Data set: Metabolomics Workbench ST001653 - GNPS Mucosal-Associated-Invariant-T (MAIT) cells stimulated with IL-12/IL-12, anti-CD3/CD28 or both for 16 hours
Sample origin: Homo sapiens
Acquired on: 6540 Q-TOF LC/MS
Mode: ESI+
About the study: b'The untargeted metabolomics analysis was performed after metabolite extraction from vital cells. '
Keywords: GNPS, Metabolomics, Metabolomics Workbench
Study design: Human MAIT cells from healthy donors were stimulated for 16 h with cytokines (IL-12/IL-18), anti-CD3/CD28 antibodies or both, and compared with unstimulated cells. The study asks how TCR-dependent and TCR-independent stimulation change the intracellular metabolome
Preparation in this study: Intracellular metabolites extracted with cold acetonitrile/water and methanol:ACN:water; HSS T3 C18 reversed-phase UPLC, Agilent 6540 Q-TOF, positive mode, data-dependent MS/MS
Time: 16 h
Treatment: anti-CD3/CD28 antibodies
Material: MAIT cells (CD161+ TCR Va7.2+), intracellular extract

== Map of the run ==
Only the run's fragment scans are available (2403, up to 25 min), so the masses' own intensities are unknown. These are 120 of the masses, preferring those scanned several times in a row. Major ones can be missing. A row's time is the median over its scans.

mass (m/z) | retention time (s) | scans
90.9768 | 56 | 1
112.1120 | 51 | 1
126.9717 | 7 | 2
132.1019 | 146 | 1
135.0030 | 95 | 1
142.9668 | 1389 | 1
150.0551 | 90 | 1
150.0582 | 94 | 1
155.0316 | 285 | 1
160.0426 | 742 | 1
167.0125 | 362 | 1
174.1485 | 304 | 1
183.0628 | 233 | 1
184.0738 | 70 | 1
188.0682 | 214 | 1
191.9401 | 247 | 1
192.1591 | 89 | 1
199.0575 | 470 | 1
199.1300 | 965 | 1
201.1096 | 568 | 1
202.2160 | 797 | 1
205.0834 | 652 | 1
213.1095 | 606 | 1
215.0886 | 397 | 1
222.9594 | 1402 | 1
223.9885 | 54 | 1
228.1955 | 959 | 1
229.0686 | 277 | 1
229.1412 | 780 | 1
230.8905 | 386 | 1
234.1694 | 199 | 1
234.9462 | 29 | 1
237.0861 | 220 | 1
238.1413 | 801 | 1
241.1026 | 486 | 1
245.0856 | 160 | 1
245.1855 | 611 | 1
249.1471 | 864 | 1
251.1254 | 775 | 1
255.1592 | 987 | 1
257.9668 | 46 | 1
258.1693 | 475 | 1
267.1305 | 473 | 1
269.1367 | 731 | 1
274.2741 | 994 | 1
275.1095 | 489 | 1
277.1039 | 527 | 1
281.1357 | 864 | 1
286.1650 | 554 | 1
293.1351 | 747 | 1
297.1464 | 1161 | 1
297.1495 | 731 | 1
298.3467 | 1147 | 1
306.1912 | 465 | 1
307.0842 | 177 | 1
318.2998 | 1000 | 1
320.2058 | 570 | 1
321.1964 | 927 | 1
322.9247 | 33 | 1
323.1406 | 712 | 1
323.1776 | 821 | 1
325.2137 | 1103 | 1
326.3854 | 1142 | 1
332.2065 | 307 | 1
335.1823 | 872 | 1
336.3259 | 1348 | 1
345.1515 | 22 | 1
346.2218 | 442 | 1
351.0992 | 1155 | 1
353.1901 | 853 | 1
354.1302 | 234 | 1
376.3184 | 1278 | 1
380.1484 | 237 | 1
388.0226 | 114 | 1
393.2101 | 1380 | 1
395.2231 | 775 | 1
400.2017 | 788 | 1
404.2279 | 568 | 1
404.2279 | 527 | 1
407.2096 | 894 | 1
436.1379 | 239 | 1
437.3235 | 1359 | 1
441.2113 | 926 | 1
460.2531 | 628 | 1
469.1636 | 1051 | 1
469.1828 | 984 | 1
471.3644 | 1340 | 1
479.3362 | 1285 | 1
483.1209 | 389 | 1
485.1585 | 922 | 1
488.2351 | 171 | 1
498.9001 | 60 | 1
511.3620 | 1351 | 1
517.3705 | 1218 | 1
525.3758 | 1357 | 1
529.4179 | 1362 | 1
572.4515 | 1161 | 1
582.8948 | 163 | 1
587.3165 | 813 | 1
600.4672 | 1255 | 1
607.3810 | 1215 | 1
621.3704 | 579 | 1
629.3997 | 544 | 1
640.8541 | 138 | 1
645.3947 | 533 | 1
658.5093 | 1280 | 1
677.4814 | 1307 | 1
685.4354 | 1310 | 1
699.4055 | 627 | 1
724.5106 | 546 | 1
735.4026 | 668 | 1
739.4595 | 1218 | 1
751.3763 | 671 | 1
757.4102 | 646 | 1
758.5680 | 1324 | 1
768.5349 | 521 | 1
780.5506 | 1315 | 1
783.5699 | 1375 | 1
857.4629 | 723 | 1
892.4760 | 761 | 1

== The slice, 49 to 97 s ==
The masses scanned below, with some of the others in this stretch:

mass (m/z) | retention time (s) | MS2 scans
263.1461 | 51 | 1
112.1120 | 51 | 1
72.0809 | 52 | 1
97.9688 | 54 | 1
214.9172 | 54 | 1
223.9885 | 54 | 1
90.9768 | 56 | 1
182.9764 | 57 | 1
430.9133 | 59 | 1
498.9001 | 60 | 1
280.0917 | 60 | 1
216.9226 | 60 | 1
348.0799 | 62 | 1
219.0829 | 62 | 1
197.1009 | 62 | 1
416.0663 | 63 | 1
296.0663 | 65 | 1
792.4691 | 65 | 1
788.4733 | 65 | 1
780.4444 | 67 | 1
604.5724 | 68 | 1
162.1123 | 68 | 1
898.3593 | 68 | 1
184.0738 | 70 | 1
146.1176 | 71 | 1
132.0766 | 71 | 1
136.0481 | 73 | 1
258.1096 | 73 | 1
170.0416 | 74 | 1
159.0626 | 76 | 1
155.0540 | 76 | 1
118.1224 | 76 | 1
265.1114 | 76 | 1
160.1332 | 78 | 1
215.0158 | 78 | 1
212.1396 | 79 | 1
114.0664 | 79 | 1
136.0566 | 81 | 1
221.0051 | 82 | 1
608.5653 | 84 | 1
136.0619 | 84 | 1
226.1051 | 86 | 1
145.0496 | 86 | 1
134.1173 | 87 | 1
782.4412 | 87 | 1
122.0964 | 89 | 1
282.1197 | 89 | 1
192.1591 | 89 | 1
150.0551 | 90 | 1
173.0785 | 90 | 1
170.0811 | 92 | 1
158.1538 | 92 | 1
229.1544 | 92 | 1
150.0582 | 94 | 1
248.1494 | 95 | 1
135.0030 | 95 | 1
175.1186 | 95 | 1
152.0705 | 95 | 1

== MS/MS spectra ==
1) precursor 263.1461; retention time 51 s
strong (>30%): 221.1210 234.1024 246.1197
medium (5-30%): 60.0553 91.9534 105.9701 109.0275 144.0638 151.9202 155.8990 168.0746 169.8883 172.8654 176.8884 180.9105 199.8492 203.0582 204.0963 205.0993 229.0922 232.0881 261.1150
Likely Streptidine, NC(N)=NC1C(O)C(O)C(O)C(N=C(N)N)C1O (C8H18N6O4, [M+H]+). Some main peaks are unassigned, so the spectrum may be mixed.

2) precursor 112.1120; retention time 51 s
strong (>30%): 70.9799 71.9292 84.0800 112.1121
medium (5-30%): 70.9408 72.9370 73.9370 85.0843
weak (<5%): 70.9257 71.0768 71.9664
The ion is C7H14N+. May be an in-source fragment. Some main peaks are unassigned, so the spectrum may be mixed.

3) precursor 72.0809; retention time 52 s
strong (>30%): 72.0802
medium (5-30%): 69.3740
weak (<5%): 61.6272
The ion is C4H10N+. This scan alone may not settle the call.

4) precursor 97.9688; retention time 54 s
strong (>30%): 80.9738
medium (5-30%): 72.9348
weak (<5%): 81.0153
Reads as inorganic or metal-containing ion. This scan alone may not settle the call. Confidence 0.78.

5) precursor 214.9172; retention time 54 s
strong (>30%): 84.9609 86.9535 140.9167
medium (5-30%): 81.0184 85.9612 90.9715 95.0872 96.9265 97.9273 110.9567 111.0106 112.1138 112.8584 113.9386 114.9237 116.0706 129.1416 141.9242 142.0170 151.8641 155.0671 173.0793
Losses from the precursor: C2H2O3 to 140.9167.

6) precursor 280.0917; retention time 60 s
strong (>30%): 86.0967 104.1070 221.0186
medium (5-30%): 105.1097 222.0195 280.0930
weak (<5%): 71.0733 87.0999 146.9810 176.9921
[M+Na]+ of Glycero-3-phosphocholine (C8H20NO6P); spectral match. C[N+](C)(C)CCOP(=O)([O-])OCC(O)CO No standard was run, so an isomer is possible. Class: Lipids and lipid-like molecules > Glycerophospholipids.
Peaks:
86.0967 = C5H12N+
104.1070 = C5H14NO+ choline
146.9810 = C2H5NaO4P+
176.9921 = C3H7NaO5P+
221.0186 = C5H11NaO6P+ from *CCOP(=O)([O-])OCC(O)CO
280.0930 = C8H20NNaO6P+ precursor

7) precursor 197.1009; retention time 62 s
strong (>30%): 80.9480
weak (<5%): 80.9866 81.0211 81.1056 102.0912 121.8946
The ion is C6H14N4NaO2+. This ion alone may not settle the call. Some main peaks are unassigned, so the spectrum may be mixed.

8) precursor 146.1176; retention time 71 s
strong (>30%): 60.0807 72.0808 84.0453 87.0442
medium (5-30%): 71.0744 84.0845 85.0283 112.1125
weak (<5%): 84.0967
The ion is C7H16NO2+. Confidence 0.96.
Peaks:
60.0807 = C3H10N+
72.0808 = C4H10N+
84.0453 = C4H6NO+
87.0442 = C4H7O2+

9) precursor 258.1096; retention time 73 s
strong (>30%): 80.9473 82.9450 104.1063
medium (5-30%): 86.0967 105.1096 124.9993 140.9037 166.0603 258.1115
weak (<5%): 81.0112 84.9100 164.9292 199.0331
The ion is C8H21NO6P+. Confidence 1.00. Class: Glycerophospholipids.
Peaks:
86.0967 = C5H12N+
104.1063 = C5H14NO+
124.9993 = C2H6O4P+
258.1115 = C8H21NO6P+ precursor

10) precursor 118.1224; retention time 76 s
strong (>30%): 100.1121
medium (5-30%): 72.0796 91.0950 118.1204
Likely formula C6H15NO ([M+H]+, ion C6H16NO+). Confidence 0.98.
Peaks:
100.1121 = C6H14N+
Candidates for C6H15NO [M+H]+, with the chance of each:
N,N-Diethylethanolamine, CCN(CC)CCO: 0.32
something else: 0.68

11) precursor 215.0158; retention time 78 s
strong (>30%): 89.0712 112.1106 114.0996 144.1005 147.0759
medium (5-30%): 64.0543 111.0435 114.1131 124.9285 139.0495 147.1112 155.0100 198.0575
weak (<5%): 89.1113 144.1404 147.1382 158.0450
Not annotated.

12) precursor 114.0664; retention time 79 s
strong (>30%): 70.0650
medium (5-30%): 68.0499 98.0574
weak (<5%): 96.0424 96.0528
Likely formula C4H7N3O ([M+H]+, ion C4H8N3O+).

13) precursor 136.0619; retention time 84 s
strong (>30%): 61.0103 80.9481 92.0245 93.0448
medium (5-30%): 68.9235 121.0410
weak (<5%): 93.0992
The ion is C5H6N5+. Some main peaks are unassigned, so the spectrum may be mixed.

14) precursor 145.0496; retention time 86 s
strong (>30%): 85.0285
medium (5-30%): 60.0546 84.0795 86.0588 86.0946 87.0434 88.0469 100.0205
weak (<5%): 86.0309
Losses from the precursor: C2H4O2 to 85.0285. Fragments with one fitting formula: 87.0434 C4H7O2+, 85.0285 C4H5O2+.

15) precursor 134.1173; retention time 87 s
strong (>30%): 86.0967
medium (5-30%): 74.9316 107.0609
Likely formula C6H15NO2 ([M+H]+, ion C6H16NO2+). Confidence 0.90.
Peaks:
86.0967 = C5H12N+

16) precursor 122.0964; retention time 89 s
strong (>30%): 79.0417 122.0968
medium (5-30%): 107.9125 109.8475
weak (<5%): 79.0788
Likely formula C8H11N ([M+H]+, ion C8H12N+). Confidence 0.89.
Peaks:
79.0417 = C5H5N+•
122.0968 = C8H12N+ precursor
Candidates for C8H11N [M+H]+, with the chance of each:
4-Propylpyridine, CCCc1ccncc1: 0.09
Propylpyridine, CCCc1ccccn1: 0.07
2-(3-ethylcyclobutylidene)acetonitrile, CCC1CC(=CC#N)C1: 0.05
something else: 0.79

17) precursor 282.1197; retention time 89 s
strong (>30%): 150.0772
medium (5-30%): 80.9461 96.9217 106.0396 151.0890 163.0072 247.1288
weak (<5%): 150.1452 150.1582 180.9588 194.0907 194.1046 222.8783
The ion is C11H16N5O4+. Confidence 0.91. Class: Purine nucleosides.
Peaks:
106.0396 = C5H4N3+
150.0772 = C6H8N5+

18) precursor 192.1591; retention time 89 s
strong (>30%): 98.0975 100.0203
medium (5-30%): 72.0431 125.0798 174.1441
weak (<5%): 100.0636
Best ion formula, uncertain: C9H22NO3+.

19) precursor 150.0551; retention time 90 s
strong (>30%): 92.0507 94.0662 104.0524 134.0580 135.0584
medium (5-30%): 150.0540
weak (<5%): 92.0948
The ion is C8H8NO2+.

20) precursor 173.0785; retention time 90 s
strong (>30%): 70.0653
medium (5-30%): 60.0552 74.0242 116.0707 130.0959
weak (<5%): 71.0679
Fragments with one fitting formula: 116.0707 C5H10NO2+, 70.0653 C4H8N+.

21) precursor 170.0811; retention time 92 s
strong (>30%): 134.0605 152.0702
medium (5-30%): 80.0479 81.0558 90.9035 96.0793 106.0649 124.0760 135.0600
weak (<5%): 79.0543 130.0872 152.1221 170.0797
[M+H]+, C8H11NO3, Cc1ncc(CO)c(CO)c1O, pyridoxine [level 2]. Compound class: Organoheterocyclic compounds / Pyridines and derivatives.
Peaks:
79.0543 = C6H7+
106.0649 = C7H8N+
124.0760 = C7H10NO+
134.0605 = C8H8NO+
152.0702 = C8H10NO2+
170.0797 = C8H12NO3+ precursor

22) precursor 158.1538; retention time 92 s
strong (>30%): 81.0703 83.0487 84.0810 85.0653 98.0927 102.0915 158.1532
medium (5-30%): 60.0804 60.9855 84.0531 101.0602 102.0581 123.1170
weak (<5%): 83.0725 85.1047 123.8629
Likely formula C9H19NO ([M+H]+, ion C9H20NO+). Confidence 0.97.
Peaks:
60.0804 = C3H10N+
81.0703 = C6H9+
83.0487 = C5H7O+
84.0810 = C5H10N+
85.0653 = C5H9O+
102.0915 = C5H12NO+
123.1170 = C9H15+
158.1532 = C9H20NO+ precursor
Candidates for C9H19NO [M+H]+, with the chance of each:
2,2,6,6-Tetramethyl-4-piperidinol, CC1(C)CC(O)CC(C)(C)N1: 0.13
something else: 0.87

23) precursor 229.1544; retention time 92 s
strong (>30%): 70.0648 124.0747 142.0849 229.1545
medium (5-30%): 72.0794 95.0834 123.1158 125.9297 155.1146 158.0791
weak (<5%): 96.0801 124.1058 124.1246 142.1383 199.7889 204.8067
The ion is C11H21N2O3+. This scan alone may not settle the call.

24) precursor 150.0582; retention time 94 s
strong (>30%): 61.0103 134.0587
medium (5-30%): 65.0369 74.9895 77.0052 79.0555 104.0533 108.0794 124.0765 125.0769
Likely formula C5H11NO2S ([M+H]+, ion C5H12NO2S+). Confidence 0.90.
Peaks:
61.0103 = C2H5S+
74.9895 = C2H3OS+
77.0052 = C2H5OS+
104.0533 = C4H10NS+
Candidates for C5H11NO2S [M+H]+, with the chance of each:
Methionine, CSCCC(N)C(=O)O: 0.17
CN(CCS)CC(=O)O (in silico): 0.04
something else: 0.79

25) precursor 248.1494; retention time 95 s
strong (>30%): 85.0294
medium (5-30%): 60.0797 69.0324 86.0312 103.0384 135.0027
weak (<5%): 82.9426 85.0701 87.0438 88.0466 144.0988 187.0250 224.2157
Lipid: CAR 4:0;O (C11H21NO5, [M+H]+).
Peaks:
85.0294 = C4H5O2+
87.0438 = C4H7O2+
103.0384 = C4H7O3+

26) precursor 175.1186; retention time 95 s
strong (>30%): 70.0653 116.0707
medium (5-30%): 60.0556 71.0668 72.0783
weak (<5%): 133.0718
[M+H]+ of C6H14N4O2; a weak lead is Arginine, NC(N)=NCCCC(N)C(=O)O or something close to it. Confidence 0.51. Class: Carboxylic acids and derivatives.
Peaks:
70.0653 = C4H8N+
116.0707 = C5H10NO2+
Candidates for C6H14N4O2 [M+H]+, with the chance of each:
Arginine, NC(N)=NCCCC(N)C(=O)O: 0.38
something else: 0.62

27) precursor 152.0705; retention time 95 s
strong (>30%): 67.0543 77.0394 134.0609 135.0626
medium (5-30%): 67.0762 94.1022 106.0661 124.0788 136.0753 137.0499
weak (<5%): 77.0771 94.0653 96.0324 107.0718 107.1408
Elutes with scan 21, and together they fit one molecule, C8H11NO3, as [M+H]+ there and [M+H-H2O]+ here. So this ion is probably C8H10NO2+.
Peaks:
67.0543 = C5H7+
77.0394 = C6H5+
94.0653 = C6H8N+
106.0661 = C7H8N+
134.0609 = C8H8NO+
Candidates for C8H9NO2 [M+H]+, with the chance of each:
2-Amino-3-methylbenzoic acid, Cc1cccc(C(=O)O)c1N: 0.15
CC1=C(C)C(=NO)C=CC1=O: 0.08
something else: 0.77

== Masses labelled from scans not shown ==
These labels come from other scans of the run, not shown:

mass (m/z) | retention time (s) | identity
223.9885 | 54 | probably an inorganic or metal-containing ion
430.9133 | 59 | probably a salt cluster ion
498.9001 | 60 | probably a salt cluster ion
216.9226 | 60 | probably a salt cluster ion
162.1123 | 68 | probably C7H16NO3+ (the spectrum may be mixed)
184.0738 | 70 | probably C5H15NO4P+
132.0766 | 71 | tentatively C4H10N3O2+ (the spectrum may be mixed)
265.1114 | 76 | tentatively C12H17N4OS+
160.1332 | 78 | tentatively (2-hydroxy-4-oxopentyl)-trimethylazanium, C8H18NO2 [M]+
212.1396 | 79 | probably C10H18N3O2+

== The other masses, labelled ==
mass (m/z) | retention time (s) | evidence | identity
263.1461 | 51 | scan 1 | likely Streptidine, C8H18N6O4 [M+H]+ (the spectrum may be mixed)
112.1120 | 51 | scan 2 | probably C7H14N+ (the spectrum may be mixed)
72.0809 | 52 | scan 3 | probably C4H10N+
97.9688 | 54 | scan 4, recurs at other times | probably an inorganic or metal-containing ion (perhaps background, or a peak's tail)
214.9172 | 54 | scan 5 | unknown
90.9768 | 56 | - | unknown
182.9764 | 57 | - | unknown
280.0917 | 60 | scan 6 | putatively Glycero-3-phosphocholine, C8H20NO6P [M+Na]+
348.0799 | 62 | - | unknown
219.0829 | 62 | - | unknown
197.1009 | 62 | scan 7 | probably C6H14N4NaO2+ (the spectrum may be mixed)
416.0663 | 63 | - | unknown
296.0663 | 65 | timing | probably [M+K]+ of the molecule that gives 280.0917 (putatively Glycero-3-phosphocholine)
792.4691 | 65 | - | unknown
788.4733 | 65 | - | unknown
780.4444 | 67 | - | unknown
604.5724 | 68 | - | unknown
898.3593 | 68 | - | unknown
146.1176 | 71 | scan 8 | C7H16NO2+
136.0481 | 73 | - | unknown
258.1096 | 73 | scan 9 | C8H21NO6P+
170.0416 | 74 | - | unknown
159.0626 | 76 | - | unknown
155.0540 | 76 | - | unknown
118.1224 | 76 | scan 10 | probably C6H15NO [M+H]+
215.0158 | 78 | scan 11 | unknown
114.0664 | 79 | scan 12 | probably C4H7N3O [M+H]+
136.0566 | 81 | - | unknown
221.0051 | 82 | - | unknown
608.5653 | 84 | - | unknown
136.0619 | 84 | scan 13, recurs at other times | probably C5H6N5+ (the spectrum may be mixed) (perhaps background, or a peak's tail)
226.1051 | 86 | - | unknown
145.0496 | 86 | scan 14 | unknown
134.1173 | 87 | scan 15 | probably C6H15NO2 [M+H]+
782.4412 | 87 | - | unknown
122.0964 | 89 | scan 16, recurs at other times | probably C8H11N [M+H]+ (perhaps background, or a peak's tail)
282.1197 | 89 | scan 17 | C11H16N5O4+
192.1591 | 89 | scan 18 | tentatively C9H22NO3+
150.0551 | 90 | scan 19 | probably C8H8NO2+
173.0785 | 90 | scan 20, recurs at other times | unknown (perhaps background, or a peak's tail)
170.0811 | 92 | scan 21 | putatively pyridoxine, C8H11NO3 [M+H]+
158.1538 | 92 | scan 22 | probably C9H19NO [M+H]+
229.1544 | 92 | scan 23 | probably C11H21N2O3+
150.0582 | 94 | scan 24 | probably C5H11NO2S [M+H]+
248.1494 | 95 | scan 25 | CAR 4:0;O, C11H21NO5 [M+H]+
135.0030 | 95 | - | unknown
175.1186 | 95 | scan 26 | tentatively Arginine or an isomer, C6H14N4O2 [M+H]+
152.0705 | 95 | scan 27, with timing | probably [M+H-H2O]+ of the molecule that gives 170.0811 (putatively pyridoxine)

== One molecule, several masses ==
- At 60 s, 2 masses probably come from one molecule, putatively Glycero-3-phosphocholine (C8H20NO6P): 280.0917 [M+Na]+ and 296.0663 [M+K]+.
- At 92 s, 2 masses probably come from one molecule, putatively pyridoxine (C8H11NO3): 170.0811 [M+H]+ and 152.0705 [M+H-H2O]+.